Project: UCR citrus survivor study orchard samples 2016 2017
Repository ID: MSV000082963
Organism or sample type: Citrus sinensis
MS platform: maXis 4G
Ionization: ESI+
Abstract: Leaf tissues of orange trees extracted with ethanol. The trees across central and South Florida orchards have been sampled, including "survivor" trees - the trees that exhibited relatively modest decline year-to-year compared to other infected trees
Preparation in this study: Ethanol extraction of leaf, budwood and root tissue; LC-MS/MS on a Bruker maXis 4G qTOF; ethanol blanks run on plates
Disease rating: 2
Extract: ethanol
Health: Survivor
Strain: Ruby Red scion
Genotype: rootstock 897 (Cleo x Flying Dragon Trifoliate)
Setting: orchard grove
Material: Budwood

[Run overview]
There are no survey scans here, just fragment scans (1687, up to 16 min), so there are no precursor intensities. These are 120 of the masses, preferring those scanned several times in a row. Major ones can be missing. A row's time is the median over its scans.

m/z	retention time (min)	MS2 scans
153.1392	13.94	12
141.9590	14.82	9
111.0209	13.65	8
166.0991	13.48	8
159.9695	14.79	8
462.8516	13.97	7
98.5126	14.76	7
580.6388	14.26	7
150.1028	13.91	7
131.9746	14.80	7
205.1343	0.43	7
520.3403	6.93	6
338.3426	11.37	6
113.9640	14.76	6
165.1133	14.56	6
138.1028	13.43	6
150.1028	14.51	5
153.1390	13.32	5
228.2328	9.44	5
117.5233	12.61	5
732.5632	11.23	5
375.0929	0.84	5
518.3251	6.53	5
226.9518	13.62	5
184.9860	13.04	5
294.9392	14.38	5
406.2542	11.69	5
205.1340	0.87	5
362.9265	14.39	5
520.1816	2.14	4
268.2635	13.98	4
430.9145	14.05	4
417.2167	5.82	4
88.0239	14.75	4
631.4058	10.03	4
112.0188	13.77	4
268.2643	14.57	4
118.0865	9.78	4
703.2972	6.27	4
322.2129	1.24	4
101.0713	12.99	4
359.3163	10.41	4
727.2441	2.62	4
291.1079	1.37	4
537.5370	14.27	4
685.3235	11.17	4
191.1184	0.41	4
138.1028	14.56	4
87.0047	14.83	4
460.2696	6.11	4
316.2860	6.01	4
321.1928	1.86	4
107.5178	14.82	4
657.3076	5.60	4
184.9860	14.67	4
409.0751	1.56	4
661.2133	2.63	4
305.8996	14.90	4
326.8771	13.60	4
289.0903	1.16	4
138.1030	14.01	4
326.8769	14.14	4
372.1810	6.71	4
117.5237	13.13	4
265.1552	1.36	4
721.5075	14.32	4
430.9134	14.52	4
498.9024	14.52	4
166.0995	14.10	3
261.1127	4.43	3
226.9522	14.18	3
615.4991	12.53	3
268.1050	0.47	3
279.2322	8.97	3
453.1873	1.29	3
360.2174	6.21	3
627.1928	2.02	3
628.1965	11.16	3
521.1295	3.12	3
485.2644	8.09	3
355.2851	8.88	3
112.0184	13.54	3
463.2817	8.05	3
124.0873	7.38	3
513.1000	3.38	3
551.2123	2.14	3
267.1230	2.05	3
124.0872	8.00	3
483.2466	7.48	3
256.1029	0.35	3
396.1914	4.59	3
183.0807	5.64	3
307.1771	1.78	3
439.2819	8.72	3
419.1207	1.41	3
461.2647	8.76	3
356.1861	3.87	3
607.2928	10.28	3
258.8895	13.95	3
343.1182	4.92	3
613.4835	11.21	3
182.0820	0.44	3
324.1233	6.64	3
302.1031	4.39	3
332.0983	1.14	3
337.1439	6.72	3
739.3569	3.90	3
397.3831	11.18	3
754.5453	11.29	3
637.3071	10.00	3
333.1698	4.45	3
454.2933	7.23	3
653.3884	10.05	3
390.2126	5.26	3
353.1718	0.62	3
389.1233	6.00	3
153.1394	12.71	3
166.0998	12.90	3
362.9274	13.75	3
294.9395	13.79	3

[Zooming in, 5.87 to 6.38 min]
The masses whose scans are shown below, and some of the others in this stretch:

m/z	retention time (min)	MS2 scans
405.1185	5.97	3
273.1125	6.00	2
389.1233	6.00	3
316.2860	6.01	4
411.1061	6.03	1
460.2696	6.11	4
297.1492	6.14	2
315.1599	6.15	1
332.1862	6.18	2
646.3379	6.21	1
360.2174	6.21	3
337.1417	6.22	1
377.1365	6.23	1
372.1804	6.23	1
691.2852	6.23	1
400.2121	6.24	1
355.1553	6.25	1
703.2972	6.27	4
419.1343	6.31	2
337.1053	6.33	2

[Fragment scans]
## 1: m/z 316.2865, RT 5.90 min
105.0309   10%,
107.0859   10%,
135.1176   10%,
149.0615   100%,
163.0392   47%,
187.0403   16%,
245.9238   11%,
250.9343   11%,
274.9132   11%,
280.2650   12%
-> Precursor loses 2 H2O to 280.2650. Best ion formula, uncertain: C18H38NO3+. A better scan would help confirm this. Much of the strong signal is not assigned to this ion.

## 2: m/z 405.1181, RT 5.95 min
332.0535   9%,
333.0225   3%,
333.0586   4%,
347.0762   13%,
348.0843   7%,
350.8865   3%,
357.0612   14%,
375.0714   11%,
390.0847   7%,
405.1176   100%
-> Assigned product ions: 375.0714 C18H15O9+, 357.0612 C18H13O8+, 347.0762 C17H15O8+. Likely formula C20H20O9 ([M+H]+, ion C20H21O9+).

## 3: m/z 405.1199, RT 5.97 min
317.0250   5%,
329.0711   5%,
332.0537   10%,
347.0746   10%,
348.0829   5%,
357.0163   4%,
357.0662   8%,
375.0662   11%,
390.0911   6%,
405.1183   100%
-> Ion formula C20H21O9+; adduct and structure open. A better scan would help confirm this.

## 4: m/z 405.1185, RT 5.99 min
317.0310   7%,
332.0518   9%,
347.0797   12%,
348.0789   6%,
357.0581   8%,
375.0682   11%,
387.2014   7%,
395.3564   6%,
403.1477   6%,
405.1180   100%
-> Best ion formula, uncertain: C20H21O9+.

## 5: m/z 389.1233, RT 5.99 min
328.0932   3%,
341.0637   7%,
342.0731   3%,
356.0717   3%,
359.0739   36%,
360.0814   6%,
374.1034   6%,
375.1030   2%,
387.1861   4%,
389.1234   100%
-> Ion formula C20H21O8+; adduct and structure open.

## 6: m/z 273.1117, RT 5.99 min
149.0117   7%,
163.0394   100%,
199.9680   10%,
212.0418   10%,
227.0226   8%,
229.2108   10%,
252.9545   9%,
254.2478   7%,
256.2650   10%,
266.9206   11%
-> Likely formula C16H16O4 ([M+H]+, ion C16H17O4+). A better scan would help confirm this.
Structure candidates for C16H16O4 [M+H]+, most likely first:
  2-oxo-2H-chromen-7-yl cyclohexanecarboxylate, O=C(Oc1ccc2ccc(=O)oc2c1)C1CCCCC1 (28%)
  Marminal, CC(=CCOc1ccc2ccc(=O)oc2c1)CCC=O (4%)
  not listed (68%)

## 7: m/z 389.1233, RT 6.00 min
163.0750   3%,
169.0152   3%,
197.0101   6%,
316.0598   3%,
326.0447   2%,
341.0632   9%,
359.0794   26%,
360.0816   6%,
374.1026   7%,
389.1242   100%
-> Ion formula C20H21O8+; adduct and structure open. A better scan would help confirm this.

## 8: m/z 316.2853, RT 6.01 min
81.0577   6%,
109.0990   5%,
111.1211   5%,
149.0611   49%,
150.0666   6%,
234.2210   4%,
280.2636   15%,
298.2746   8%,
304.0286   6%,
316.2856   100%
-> Precursor loses H2O to 298.2746, 2 H2O to 280.2636. Fragment formulas: 298.2746 C18H36NO2+, 280.2636 C18H34NO+, 234.2210 C16H28N+. Best ion formula, uncertain: C18H38NO3+.

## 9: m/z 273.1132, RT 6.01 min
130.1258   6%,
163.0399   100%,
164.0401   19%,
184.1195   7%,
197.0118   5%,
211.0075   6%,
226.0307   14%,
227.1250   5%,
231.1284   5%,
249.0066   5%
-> Likely formula C16H16O4 ([M+H]+, ion C16H17O4+). A better scan would help confirm this.
Structure candidates for C16H16O4 [M+H]+, most likely first:
  2-oxo-2H-chromen-7-yl cyclohexanecarboxylate, O=C(Oc1ccc2ccc(=O)oc2c1)C1CCCCC1 (28%)
  Marminal, CC(=CCOc1ccc2ccc(=O)oc2c1)CCC=O (4%)
  not listed (68%)

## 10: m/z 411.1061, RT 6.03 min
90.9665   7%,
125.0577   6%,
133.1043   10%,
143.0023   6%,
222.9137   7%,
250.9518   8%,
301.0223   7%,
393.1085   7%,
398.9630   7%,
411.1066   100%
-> Best ion formula, uncertain: C20H20NaO8+. A better scan would help confirm this.

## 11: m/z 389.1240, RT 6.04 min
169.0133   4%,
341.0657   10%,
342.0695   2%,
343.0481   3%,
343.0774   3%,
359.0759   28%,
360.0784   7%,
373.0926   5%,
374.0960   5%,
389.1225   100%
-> Likely formula C20H20O8 ([M+H]+, ion C20H21O8+). Class: Flavonoids. A better scan would help confirm this.
Structure candidates for C20H20O8 [M+H]+, most likely first:
  5-Demethylnobiletin, COc1ccc(-c2cc(=O)c3c(O)c(OC)c(OC)c(OC)c3o2)cc1OC (16%)
  UNII-8YB4C23QVN, COc1ccc(-c2cc(=O)c3c(OC)c(OC)c(O)c(OC)c3o2)cc1OC (13%)
  COc1ccc(-c2cc(=O)c3c(OC)c(OC)c(OC)c(O)c3o2)cc1OC (9%)
  not listed (62%)

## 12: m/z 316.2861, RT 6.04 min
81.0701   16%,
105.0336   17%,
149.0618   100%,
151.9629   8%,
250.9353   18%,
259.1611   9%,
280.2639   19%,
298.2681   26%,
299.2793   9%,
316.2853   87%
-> Precursor loses 2 H2O to 280.2639. Ion formula C18H38NO3+; adduct and structure open. A better scan would help confirm this. Much of the strong signal is not assigned to this ion.

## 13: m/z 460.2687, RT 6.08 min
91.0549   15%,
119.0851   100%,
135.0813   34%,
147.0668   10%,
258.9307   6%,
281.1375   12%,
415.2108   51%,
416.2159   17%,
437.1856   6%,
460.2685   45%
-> Precursor loses C2H7N to 415.2108. Low-mass fragments fit 147.0668 C7H7N4+, 135.0813 C9H11O+, 119.0851 C9H11+, 91.0549 C7H7+. No confident formula. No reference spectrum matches.

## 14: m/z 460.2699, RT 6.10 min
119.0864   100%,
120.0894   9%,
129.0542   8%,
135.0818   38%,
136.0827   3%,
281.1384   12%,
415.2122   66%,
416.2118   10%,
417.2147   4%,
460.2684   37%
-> Precursor loses C2H7N to 415.2122. Low-mass fragments fit 119.0864 C9H11+. No confident formula. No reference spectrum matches.

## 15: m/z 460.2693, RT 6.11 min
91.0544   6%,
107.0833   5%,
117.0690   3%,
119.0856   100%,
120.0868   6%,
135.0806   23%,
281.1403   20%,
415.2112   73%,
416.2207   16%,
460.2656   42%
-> Precursor loses C2H7N to 415.2112. Candidate ion formulas, none certain: C26H38NO6+, score 0.50. Assuming C26H38NO6+: assigned product ions: 415.2112 C24H31O6+, 119.0856 C9H11+. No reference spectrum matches.

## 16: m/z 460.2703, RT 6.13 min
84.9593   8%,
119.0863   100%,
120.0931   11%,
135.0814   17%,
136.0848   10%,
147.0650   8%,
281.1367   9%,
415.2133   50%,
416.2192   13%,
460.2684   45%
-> Precursor loses C2H7N to 415.2133. Low-mass fragments fit 119.0863 C9H11+. No confident formula. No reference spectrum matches.

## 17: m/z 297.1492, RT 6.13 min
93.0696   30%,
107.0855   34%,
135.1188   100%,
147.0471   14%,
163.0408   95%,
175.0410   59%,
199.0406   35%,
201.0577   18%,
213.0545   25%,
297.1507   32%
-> Best ion formula, uncertain: C19H21O3+. May be an in-source fragment. Much of the strong signal is not assigned to this ion.

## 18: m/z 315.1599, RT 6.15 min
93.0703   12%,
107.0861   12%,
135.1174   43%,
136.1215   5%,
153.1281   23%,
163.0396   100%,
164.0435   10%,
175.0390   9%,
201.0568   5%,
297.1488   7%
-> Fragment formulas: 163.0396 C9H7O3+, 135.1174 C10H15+. Ion formula C19H23O4+; adduct and structure open.

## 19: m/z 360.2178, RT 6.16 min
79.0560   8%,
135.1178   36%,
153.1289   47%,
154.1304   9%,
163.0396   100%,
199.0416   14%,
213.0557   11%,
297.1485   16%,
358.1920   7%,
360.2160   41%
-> Best ion formula, uncertain: C21H30NO4+. A better scan would help confirm this.

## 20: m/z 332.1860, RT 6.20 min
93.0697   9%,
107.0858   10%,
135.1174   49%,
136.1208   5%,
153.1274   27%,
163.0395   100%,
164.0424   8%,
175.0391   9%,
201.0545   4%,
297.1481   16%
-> Assigned ions: 297.1481 C19H21O3+, 163.0395 C9H7O3+, 153.1274 C10H17O+, 135.1174 C10H15+. Ion formula C19H26NO4+; adduct and structure open.

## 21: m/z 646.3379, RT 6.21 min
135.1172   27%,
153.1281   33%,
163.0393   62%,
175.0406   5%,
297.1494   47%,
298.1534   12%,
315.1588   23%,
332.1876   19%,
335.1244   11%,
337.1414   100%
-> Best ion formula, uncertain: C38H48NO8+. This ion alone may not settle the call.

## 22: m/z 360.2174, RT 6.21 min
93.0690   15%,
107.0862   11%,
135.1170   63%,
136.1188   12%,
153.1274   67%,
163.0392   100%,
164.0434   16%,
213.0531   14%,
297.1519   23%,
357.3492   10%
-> Best ion formula, uncertain: C21H30NO4+. A better scan would help confirm this.

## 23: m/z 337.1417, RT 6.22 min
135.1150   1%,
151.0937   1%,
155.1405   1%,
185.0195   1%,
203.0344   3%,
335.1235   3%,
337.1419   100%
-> Best ion formula, uncertain: C19H22NaO4+.

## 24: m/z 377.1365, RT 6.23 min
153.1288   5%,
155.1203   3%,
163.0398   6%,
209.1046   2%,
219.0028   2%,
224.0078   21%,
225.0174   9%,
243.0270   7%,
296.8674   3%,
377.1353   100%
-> Fragments: 243.0270 C11H8NaO5+, 163.0398 C9H7O3+. Likely formula C21H22O5 ([M+Na]+, ion C21H22NaO5+).
Structure candidates for C21H22O5 [M+Na]+, most likely first:
  Epoxybergamottin, CC(=CCOc1c2ccoc2cc2oc(=O)ccc12)CCC1OC1(C)C (10%)
  Lansiumarin C, C=C(C)C(O)CCC(C)=CCOc1c2occc2cc2ccc(=O)oc12 (9%)
  CC(=CCOc1c2occc2cc2ccc(=O)oc12)CCCC1(C)CO1 (5%)
  CC(=CCOc1c2occc2cc2ccc(=O)oc12)CCC1OC1(C)C (4%)
  not listed (72%)

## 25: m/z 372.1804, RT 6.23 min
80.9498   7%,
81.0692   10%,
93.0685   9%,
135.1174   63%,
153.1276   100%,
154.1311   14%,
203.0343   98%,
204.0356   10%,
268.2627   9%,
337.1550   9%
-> Comes out with scan 24, and the two masses fit one molecule, C21H22O5, as [M+Na]+ there and [M+NH4]+ here. The ion is then C21H26NO5+.
Structure candidates for C21H22O5 [M+NH4]+, most likely first:
  Epoxybergamottin, CC(=CCOc1c2ccoc2cc2oc(=O)ccc12)CCC1OC1(C)C (11%)
  CC(=CCOc1c2occc2cc2ccc(=O)oc12)CC=CC(C)(C)O (11%)
  Lansiumarin C, C=C(C)C(O)CCC(C)=CCOc1c2occc2cc2ccc(=O)oc12 (8%)
  not listed (70%)

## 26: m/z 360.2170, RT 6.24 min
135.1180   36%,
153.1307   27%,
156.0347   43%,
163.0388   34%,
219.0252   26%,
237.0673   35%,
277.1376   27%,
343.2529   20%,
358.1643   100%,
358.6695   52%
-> Best ion formula, uncertain: C21H30NO4+. A better scan would help confirm this. Much of the strong signal is not assigned to this ion.

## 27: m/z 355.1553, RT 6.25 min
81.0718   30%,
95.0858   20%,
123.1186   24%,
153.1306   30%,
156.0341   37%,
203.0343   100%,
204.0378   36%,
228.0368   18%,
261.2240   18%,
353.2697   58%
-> Comes out with scan 24, and together they fit one molecule, C21H22O5, as [M+Na]+ there and [M+H]+ here. The ion is then C21H23O5+.

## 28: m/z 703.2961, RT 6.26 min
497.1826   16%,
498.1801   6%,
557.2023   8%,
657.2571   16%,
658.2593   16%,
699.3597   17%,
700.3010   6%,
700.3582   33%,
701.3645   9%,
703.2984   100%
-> No confident formula. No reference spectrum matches.

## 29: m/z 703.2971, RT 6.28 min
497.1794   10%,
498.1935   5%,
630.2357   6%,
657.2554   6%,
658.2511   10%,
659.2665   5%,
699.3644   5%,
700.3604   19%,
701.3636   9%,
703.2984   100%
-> Precursor loses C2H6O to 657.2554. No confident formula. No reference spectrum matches.

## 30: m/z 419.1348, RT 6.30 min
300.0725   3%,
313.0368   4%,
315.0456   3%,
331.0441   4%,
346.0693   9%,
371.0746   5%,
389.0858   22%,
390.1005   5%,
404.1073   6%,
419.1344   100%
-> Fragments: 389.0858 C19H17O9+, 331.0441 C16H11O8+. Likely formula C21H22O9 ([M+H]+, ion C21H23O9+).

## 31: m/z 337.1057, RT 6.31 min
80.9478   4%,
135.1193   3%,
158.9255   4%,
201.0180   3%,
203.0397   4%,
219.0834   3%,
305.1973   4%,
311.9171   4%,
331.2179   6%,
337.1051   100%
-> Best ion formula, uncertain: C18H18NaO5+. This ion alone may not settle the call.

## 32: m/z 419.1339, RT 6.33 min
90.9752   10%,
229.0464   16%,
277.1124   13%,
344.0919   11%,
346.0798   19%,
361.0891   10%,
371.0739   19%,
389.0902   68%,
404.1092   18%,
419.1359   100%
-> Likely formula C21H22O9 ([M+H]+, ion C21H23O9+).

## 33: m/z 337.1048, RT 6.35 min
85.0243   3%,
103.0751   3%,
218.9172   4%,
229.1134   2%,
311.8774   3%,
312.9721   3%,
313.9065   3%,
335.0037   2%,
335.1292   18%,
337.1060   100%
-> Best ion formula, uncertain: C18H18NaO5+. This ion alone may not settle the call.

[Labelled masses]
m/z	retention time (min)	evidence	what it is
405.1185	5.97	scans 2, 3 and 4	probably C20H20O9 [M+H]+
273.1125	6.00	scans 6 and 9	probably C16H16O4 [M+H]+
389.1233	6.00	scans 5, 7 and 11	probably C20H20O8 [M+H]+
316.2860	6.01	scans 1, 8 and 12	tentatively C18H38NO3+ (the spectrum may be mixed)
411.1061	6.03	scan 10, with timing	probably [M+Na]+ of the molecule that gives 389.1233 (C20H20O8)
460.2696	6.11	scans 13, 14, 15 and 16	unlabelled
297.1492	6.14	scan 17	tentatively C19H21O3+ (the spectrum may be mixed)
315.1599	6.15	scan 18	C19H23O4+
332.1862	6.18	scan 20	C19H26NO4+
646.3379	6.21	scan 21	tentatively C38H48NO8+
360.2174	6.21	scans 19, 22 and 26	tentatively C21H30NO4+
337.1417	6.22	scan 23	tentatively C19H22NaO4+
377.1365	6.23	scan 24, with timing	probably [M+Na]+ of the molecule that gives 372.1804 (C21H22O5)
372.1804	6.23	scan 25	probably C21H22O5 [M+NH4]+
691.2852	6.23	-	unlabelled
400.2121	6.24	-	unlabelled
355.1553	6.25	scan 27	tentatively C21H23O5+ (the spectrum may be mixed)
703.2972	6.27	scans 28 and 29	unlabelled
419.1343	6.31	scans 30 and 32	probably C21H22O9 [M+H]+
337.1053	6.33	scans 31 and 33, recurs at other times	tentatively C18H18NaO5+ (perhaps background, or a peak's tail)

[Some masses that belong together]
- At 6.00 min, 2 masses probably come from one molecule, C20H20O8: 389.1233 [M+H]+ and 411.1061 [M+Na]+.
- At 6.23 min, 2 masses probably come from one molecule, C21H22O5: 372.1804 [M+NH4]+ and 377.1365 [M+Na]+.